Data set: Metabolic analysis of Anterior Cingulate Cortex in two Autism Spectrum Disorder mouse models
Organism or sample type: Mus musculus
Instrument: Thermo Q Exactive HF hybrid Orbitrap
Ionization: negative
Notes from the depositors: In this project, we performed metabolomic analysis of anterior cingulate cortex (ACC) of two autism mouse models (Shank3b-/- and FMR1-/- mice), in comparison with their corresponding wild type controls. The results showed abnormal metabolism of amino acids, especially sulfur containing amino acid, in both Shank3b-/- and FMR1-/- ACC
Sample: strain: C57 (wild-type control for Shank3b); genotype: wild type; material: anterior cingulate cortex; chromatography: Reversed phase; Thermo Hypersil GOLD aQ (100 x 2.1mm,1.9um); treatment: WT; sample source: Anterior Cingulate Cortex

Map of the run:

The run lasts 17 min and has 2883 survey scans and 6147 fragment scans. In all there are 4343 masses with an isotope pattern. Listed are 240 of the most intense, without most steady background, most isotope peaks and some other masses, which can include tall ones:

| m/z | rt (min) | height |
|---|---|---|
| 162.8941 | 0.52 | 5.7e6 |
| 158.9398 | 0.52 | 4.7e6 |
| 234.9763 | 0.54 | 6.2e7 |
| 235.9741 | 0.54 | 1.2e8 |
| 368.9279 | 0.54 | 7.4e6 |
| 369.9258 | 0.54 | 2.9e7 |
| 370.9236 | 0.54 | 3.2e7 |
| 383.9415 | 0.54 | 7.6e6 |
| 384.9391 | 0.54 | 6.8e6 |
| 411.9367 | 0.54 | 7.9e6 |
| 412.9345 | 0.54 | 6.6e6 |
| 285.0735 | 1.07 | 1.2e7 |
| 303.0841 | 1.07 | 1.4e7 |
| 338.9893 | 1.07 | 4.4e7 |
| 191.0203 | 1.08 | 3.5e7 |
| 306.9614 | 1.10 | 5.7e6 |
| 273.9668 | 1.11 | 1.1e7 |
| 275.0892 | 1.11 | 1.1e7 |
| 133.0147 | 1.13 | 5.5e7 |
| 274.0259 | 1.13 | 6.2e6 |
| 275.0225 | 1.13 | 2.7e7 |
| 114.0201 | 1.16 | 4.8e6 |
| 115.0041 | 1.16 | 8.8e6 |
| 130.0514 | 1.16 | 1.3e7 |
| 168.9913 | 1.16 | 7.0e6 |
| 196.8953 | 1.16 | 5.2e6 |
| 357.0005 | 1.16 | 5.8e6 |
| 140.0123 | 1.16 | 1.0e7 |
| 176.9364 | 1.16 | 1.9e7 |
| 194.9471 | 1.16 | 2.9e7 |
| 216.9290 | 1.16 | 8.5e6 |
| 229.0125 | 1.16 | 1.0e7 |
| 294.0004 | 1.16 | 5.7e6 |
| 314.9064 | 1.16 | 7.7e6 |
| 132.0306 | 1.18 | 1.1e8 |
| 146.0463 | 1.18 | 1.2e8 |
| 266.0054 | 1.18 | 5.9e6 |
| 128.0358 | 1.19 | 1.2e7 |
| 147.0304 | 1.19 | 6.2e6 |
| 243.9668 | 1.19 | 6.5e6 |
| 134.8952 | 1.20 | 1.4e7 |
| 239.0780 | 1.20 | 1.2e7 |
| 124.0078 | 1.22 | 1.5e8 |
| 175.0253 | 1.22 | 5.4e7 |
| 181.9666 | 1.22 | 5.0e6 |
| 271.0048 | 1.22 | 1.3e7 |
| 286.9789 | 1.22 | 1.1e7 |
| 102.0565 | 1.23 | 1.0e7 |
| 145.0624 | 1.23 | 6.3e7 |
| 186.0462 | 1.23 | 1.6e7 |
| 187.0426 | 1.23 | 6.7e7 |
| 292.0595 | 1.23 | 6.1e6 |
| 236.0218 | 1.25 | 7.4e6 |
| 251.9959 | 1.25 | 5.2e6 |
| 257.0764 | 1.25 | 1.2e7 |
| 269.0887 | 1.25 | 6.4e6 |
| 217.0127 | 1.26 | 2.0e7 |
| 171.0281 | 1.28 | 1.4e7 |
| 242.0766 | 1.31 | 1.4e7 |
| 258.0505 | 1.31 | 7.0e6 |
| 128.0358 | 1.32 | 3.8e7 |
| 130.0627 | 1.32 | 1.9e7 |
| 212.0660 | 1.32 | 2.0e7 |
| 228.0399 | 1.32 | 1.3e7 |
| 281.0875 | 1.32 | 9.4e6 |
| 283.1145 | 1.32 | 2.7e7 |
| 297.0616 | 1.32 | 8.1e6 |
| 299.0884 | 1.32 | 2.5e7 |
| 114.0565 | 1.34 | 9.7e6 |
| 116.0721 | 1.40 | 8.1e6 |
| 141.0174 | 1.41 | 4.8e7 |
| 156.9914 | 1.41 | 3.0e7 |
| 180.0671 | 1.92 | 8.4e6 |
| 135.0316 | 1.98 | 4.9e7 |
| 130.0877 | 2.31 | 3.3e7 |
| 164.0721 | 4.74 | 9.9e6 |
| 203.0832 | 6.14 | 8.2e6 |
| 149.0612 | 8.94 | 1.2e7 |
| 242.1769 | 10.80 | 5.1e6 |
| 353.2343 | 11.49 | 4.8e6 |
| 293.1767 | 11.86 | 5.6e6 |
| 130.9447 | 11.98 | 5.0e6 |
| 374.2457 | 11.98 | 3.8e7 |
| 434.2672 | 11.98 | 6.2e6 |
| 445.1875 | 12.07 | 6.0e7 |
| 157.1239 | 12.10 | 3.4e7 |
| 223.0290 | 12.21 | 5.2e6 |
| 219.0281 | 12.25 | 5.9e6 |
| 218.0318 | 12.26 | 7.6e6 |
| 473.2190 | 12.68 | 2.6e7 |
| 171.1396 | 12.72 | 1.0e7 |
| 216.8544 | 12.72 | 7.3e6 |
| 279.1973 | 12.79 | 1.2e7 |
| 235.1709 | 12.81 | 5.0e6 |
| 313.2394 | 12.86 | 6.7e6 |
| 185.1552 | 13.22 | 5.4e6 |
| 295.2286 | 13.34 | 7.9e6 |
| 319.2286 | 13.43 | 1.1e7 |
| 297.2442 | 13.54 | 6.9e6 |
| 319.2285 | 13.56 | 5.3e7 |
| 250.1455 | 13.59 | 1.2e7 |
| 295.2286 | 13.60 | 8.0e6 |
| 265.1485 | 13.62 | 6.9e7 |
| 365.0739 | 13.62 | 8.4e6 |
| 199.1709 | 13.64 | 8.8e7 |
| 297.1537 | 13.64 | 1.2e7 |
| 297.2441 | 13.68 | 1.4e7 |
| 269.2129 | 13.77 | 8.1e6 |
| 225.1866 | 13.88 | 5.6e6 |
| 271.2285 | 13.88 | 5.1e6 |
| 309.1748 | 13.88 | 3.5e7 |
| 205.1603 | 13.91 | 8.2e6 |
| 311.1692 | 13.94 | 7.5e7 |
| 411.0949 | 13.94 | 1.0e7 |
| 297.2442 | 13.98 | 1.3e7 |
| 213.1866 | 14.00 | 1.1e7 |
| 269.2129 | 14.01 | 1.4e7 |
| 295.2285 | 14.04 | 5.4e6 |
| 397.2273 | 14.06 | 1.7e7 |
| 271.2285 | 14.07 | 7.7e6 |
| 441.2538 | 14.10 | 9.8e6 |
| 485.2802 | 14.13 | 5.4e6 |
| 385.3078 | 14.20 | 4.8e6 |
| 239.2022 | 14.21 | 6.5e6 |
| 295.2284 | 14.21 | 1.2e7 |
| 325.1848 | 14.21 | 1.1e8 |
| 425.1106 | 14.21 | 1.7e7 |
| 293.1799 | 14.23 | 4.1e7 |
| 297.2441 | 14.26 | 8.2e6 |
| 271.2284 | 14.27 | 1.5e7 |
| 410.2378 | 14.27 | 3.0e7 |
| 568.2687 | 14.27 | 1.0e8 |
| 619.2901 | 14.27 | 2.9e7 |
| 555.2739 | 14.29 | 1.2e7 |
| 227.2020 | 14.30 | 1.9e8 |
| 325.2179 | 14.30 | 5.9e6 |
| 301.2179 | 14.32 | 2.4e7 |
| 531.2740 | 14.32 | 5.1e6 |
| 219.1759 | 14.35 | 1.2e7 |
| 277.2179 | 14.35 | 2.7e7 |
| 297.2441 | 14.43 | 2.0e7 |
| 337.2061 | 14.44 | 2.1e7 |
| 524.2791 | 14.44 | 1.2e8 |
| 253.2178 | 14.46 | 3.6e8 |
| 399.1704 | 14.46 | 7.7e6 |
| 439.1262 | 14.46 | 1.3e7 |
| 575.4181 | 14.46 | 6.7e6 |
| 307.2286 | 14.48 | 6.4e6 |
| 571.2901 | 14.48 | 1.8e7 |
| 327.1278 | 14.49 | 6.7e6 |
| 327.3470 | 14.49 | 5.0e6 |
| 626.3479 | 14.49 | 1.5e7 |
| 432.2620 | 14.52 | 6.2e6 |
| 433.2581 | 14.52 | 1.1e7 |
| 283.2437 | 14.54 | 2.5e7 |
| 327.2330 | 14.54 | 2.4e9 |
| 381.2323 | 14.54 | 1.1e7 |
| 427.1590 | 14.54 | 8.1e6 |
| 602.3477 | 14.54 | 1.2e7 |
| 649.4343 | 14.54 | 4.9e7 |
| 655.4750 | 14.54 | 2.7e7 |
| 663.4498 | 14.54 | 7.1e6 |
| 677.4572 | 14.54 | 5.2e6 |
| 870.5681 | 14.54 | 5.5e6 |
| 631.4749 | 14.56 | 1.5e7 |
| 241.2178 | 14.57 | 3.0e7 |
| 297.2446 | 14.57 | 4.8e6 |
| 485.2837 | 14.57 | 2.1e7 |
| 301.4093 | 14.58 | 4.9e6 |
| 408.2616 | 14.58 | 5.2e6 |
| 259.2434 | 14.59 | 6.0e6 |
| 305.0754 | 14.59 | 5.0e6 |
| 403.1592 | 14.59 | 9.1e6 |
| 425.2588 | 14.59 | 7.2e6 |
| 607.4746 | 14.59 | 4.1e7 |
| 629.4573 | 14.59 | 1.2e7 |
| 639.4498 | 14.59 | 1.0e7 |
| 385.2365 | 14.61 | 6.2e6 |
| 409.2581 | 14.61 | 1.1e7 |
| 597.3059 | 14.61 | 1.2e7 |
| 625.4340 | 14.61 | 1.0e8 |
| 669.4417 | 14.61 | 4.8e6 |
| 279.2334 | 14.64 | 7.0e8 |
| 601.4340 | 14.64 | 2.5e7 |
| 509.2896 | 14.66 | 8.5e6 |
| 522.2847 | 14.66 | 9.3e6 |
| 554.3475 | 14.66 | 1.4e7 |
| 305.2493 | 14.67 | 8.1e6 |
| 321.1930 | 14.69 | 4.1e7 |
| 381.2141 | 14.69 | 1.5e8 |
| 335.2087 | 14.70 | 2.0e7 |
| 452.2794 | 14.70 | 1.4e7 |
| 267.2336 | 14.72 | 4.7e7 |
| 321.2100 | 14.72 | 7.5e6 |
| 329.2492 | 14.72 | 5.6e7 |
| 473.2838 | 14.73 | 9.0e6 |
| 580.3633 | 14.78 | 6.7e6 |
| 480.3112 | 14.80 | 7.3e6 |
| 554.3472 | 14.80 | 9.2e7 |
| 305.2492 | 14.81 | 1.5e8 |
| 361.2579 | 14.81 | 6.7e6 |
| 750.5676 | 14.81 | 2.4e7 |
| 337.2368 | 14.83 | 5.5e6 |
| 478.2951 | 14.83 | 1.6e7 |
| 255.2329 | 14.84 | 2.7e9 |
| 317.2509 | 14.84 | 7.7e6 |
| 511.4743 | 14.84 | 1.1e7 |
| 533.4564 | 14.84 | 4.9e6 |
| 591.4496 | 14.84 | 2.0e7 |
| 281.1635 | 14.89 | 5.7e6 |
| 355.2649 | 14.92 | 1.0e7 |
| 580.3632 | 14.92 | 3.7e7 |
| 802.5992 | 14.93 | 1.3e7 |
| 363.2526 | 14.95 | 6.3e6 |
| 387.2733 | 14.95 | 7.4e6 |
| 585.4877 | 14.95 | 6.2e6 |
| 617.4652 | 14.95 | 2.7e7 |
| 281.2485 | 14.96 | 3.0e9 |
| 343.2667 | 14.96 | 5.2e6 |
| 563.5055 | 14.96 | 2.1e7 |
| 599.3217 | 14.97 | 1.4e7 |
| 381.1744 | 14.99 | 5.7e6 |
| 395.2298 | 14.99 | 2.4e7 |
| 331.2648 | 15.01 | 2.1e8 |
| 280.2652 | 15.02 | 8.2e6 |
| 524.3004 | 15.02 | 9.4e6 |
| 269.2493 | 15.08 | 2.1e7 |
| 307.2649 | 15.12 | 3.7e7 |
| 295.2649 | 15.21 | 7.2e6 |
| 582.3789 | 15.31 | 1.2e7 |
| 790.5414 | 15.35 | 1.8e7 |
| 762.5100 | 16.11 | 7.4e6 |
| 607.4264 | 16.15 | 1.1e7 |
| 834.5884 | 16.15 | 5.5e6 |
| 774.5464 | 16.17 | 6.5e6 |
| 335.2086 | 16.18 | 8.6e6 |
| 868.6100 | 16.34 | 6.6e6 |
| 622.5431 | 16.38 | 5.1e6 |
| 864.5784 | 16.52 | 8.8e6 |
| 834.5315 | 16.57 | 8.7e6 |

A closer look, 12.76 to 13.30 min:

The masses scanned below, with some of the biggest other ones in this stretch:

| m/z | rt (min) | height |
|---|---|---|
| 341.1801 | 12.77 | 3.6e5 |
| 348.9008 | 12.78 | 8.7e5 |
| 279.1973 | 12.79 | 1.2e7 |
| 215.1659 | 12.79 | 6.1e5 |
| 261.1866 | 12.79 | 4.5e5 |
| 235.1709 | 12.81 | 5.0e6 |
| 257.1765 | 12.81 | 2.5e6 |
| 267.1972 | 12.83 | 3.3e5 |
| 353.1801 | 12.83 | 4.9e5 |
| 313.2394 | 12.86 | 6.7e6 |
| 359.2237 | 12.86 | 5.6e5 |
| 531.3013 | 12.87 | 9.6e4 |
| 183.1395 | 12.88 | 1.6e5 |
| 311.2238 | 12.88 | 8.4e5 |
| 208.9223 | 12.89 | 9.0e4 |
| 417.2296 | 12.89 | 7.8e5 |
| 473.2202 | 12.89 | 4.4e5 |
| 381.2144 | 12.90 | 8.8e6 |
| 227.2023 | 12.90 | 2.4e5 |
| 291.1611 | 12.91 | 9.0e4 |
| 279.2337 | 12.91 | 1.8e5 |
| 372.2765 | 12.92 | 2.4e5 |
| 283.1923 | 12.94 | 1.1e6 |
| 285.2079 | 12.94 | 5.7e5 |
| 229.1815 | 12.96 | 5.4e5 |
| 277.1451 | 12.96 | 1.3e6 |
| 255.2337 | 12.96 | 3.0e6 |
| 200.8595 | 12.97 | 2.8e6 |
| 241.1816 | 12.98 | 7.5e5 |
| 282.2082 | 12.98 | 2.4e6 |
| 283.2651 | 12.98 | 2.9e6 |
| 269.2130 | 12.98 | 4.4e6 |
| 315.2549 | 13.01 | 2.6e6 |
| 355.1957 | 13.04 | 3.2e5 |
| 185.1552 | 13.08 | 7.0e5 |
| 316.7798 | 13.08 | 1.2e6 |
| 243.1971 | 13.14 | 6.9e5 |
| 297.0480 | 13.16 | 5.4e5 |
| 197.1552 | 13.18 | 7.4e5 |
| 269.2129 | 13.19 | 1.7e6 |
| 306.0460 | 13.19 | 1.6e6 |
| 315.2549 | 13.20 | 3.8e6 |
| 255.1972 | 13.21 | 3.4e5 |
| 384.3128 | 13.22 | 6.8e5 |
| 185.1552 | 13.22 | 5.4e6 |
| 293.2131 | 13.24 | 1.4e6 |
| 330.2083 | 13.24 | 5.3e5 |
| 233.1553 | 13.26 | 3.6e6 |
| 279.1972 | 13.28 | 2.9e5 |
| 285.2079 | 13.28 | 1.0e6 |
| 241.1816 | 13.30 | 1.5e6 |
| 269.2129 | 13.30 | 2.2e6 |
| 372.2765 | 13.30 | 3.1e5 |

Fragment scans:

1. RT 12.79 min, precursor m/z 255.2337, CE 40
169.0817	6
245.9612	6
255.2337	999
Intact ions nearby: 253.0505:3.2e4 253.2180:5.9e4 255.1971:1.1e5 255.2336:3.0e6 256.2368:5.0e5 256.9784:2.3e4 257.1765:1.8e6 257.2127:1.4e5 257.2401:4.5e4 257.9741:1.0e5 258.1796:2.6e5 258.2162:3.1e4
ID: Best ion formula, uncertain: C16H31O2-. A better scan would help confirm this.

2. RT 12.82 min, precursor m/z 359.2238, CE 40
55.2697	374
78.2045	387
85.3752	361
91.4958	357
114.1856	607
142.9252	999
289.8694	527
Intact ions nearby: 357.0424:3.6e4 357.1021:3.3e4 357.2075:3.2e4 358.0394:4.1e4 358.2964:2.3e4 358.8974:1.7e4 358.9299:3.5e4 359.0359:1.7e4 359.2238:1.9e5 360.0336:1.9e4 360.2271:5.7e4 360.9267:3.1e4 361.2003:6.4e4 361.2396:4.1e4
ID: Best ion formula, uncertain: C22H31O4-. A better scan would help confirm this. Some main peaks are unassigned, so the spectrum may be mixed.

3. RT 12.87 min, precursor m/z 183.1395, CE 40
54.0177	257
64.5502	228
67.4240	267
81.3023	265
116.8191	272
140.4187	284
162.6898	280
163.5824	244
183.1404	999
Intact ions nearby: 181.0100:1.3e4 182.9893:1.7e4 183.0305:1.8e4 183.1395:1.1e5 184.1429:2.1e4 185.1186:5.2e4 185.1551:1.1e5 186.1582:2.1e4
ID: Best ion formula, uncertain: C11H19O2-. A better scan would help confirm this. Some main peaks are unassigned, so the spectrum may be mixed.

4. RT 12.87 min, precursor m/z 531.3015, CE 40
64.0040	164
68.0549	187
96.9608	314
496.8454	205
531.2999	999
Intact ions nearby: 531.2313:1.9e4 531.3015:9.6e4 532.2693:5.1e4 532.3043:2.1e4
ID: Tentatively 5b-Cyprinol sulfate, CC(CCCC(CO)COS(=O)(=O)O)C1CCC2C3C(O)CC4CC(O)CCC4(C)C3CC(O)C12C or a related isomer (C27H48O8S, [M-H]-).

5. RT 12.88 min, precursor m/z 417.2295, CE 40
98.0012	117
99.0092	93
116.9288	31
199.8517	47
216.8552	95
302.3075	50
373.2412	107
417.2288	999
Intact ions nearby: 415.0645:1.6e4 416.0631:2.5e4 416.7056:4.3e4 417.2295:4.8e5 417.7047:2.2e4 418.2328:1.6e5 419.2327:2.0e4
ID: Best ion formula, uncertain: C24H33O6-.

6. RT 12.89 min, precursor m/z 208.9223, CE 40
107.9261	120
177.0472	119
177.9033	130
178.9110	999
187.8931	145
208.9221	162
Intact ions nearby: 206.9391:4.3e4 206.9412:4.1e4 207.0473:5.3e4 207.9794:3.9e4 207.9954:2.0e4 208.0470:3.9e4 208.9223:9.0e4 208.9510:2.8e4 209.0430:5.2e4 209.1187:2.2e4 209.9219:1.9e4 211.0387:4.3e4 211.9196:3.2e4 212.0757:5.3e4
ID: Likely inorganic or metal-containing ion. The spectrum may be mixed.

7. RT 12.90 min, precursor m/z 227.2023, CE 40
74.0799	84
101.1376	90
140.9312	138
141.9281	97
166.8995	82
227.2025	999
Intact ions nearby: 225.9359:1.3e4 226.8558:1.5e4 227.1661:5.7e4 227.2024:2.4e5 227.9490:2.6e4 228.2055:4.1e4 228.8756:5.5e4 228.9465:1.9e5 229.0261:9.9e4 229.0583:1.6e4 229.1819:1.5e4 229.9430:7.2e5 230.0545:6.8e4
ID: Best ion formula, uncertain: C14H27O2-.

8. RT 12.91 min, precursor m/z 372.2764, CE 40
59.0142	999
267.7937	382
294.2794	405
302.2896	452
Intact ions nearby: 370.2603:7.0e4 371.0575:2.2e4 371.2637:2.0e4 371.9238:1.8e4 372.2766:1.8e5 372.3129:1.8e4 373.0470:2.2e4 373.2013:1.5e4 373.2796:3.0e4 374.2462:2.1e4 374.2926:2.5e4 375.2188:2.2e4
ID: Best ion formula, uncertain: C20H38NO5-.

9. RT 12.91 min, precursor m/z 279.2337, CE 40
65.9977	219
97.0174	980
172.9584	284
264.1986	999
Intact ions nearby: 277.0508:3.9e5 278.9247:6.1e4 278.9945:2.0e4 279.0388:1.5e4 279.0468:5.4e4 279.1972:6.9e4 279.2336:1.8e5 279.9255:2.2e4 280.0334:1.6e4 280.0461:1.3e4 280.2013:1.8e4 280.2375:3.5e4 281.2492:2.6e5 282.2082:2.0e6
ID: Best ion formula, uncertain: C18H31O2-. Some main peaks are unassigned, so the spectrum may be mixed. The spectrum may be mixed.

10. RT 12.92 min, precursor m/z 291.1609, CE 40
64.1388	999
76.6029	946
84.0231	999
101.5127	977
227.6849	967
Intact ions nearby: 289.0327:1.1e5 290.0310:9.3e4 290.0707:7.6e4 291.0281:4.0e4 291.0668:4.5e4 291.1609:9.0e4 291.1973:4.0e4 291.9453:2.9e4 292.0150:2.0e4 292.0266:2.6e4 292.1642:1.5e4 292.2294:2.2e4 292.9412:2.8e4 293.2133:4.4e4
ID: Best ion formula, uncertain: C17H23O4-. A better scan would help confirm this. The spectrum may be mixed.

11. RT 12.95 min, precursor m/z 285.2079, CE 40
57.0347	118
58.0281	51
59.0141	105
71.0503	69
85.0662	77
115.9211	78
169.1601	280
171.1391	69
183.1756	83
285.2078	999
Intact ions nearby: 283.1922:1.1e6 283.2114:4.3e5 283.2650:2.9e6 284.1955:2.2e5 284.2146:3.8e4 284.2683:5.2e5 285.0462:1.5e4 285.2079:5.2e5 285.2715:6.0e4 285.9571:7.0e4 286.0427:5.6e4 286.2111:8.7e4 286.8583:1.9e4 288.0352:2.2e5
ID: Composition C16H29O4-; not identified further.
Ranked candidates for C16H30O4 [M-H]-: CCCCCCCCCC1(C)CC(C)(CC(=O)O)OO1 (in silico) (0.15) | something else (0.85)
Annotated peaks: 285.2078 C16H29O4- (precursor) | 183.1756 C12H23O- | 171.1391 C10H19O2- | 169.1601 C11H21O- | 85.0662 C5H9O- | 71.0503 C4H7O- | 59.0141 C2H3O2- | 57.0347 C3H5O-

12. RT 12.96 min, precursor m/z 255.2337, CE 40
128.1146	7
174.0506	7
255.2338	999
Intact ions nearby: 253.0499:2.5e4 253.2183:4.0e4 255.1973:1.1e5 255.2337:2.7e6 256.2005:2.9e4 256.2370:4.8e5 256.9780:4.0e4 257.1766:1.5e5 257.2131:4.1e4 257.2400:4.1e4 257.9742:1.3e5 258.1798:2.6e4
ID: Composition C16H31O2-; not identified further. A better scan would help confirm this.

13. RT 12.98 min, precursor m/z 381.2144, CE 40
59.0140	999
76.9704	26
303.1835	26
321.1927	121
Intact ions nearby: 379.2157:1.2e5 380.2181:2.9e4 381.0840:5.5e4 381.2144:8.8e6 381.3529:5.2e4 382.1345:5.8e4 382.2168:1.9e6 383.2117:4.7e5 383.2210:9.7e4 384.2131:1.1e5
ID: Tentative formulas, best first: C17H33O9- 0.69. If C17H33O9-: fragments: 321.1927 C15H29O7-, 59.0140 C2H3O2-. Precursor loses C2H4O2 to 321.1927.

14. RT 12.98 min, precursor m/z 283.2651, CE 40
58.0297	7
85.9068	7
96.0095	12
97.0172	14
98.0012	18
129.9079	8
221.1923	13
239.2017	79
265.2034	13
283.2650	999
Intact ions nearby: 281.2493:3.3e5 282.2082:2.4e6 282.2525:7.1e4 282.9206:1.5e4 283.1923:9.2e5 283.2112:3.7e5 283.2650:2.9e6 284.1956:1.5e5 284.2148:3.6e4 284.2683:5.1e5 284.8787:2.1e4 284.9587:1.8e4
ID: A weak lead: FA 18:0, C18H36O2, [M-H]-.
Annotated peaks: 283.2650 C18H35O2- (precursor) | 239.2017 C15H27O2- loss of C3H8 | 221.1923 C15H25O-

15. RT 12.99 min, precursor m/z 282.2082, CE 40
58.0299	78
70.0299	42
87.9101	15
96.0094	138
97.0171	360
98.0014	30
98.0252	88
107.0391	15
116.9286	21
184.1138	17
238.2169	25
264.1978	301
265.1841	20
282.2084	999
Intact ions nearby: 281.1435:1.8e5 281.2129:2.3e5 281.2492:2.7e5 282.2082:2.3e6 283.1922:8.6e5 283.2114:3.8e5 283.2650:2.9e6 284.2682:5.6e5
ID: A weak lead: FA 16:2;O2 amide, C16H29NO3, [M-H]-.
Annotated peaks: 282.2084 C16H28NO3- (precursor) | 264.1978 C16H26NO2- loss of H2O | 184.1138 C13H14N- | 98.0252 C4H4NO2- | 97.0171 C4H3NO2-• | 96.0094 C4H2NO2- | 70.0299 C3H4NO- | 58.0299 C2H4NO-

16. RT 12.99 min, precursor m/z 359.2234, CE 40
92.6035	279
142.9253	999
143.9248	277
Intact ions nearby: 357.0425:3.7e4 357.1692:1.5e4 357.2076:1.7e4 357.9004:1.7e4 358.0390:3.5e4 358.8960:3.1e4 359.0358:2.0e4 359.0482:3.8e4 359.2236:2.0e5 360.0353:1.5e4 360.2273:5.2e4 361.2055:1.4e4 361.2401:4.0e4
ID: Best ion formula, uncertain: C22H31O4-. A better scan would help confirm this. Some main peaks are unassigned, so the spectrum may be mixed.

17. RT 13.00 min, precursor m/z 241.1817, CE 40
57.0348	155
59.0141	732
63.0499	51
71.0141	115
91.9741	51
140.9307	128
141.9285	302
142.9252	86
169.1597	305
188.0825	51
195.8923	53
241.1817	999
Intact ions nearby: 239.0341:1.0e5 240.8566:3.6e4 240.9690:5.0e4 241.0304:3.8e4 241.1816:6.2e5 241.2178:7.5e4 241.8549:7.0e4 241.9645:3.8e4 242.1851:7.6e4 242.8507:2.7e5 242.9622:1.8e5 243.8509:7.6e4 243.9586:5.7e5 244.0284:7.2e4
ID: C14H25O3-; most likely C14H26O3 as [M-H]-. No structure assigned.
Ranked candidates for C14H26O3 [M-H]-: 5-oxotetradecanoic acid, CCCCCCCCCC(=O)CCCC(=O)O (0.48) | 4,8-dimethyl-7-oxododecanoic acid, CCCCC(C)C(=O)CCC(C)CCC(=O)O (0.09) | something else (0.43)
Annotated peaks: 241.1817 C14H25O3- (precursor) | 169.1597 C11H21O- loss of C3H4O2 | 71.0141 C3H3O2- | 59.0141 C2H3O2- | 57.0348 C3H5O-

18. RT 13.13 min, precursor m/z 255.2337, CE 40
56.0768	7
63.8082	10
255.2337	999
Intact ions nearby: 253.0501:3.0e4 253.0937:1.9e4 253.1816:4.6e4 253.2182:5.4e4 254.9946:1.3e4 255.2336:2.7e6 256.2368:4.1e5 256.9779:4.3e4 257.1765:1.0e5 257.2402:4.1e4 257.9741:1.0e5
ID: Best ion formula, uncertain: C16H31O2-. A better scan would help confirm this.

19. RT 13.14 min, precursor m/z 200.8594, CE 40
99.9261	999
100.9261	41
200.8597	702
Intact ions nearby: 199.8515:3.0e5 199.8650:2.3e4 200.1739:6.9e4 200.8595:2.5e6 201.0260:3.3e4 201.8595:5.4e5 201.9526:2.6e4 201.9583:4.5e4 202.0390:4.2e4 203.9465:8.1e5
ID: Likely inorganic or metal-containing ion. A better scan would help confirm this.

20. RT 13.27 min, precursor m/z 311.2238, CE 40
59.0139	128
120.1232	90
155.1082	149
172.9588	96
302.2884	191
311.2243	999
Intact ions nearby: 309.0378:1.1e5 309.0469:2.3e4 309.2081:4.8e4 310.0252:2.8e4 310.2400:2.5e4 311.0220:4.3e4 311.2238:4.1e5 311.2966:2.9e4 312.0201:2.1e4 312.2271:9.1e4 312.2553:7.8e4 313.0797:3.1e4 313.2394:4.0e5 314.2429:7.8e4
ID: Best ion formula, uncertain: C18H31O4-.

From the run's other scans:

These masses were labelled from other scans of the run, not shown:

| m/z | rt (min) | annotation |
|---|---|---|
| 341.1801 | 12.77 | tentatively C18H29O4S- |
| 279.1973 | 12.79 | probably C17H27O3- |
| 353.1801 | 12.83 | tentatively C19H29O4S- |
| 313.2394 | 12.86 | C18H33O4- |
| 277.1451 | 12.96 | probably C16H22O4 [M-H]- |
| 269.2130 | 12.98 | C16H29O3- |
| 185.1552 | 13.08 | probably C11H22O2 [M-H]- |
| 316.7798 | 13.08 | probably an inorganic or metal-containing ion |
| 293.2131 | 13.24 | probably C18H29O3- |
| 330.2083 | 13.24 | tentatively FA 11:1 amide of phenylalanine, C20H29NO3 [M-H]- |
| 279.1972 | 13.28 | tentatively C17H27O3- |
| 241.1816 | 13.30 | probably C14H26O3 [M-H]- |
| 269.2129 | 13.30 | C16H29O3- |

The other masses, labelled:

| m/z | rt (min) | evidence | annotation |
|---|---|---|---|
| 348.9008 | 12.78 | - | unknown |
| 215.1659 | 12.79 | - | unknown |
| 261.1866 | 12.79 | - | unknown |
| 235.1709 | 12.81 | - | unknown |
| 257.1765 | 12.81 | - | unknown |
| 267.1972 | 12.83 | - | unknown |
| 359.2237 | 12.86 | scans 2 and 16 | tentatively C22H31O4- (the spectrum may be mixed) |
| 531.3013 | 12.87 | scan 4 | tentatively 5b-Cyprinol sulfate or an isomer, C27H48O8S [M-H]- |
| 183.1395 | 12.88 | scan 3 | tentatively C11H19O2- (the spectrum may be mixed) |
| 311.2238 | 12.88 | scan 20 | tentatively C18H31O4- |
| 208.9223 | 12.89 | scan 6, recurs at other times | probably an inorganic or metal-containing ion (perhaps background, or a peak's tail) |
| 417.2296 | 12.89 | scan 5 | tentatively C24H33O6- |
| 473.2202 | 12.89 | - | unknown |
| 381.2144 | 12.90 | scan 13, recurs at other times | unknown (perhaps background, or a peak's tail) |
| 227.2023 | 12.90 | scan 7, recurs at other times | tentatively C14H27O2- (perhaps background, or a peak's tail) |
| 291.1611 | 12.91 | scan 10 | tentatively C17H23O4- (the spectrum may be mixed) |
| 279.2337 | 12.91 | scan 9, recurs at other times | tentatively C18H31O2- (the spectrum may be mixed) (perhaps background, or a peak's tail) |
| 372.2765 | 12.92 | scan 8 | tentatively C20H38NO5- |
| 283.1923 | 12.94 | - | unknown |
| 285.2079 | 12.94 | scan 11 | C16H29O4- |
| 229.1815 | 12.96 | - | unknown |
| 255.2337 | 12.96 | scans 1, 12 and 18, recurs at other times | tentatively C16H31O2- (perhaps background, or a peak's tail) |
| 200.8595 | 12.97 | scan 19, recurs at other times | probably an inorganic or metal-containing ion (perhaps background, or a peak's tail) |
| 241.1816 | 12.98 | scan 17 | probably C14H26O3 [M-H]- |
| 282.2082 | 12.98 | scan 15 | tentatively FA 16:2;O2 amide, C16H29NO3 [M-H]- |
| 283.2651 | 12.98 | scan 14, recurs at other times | tentatively FA 18:0, C18H36O2 [M-H]- (perhaps background, or a peak's tail) |
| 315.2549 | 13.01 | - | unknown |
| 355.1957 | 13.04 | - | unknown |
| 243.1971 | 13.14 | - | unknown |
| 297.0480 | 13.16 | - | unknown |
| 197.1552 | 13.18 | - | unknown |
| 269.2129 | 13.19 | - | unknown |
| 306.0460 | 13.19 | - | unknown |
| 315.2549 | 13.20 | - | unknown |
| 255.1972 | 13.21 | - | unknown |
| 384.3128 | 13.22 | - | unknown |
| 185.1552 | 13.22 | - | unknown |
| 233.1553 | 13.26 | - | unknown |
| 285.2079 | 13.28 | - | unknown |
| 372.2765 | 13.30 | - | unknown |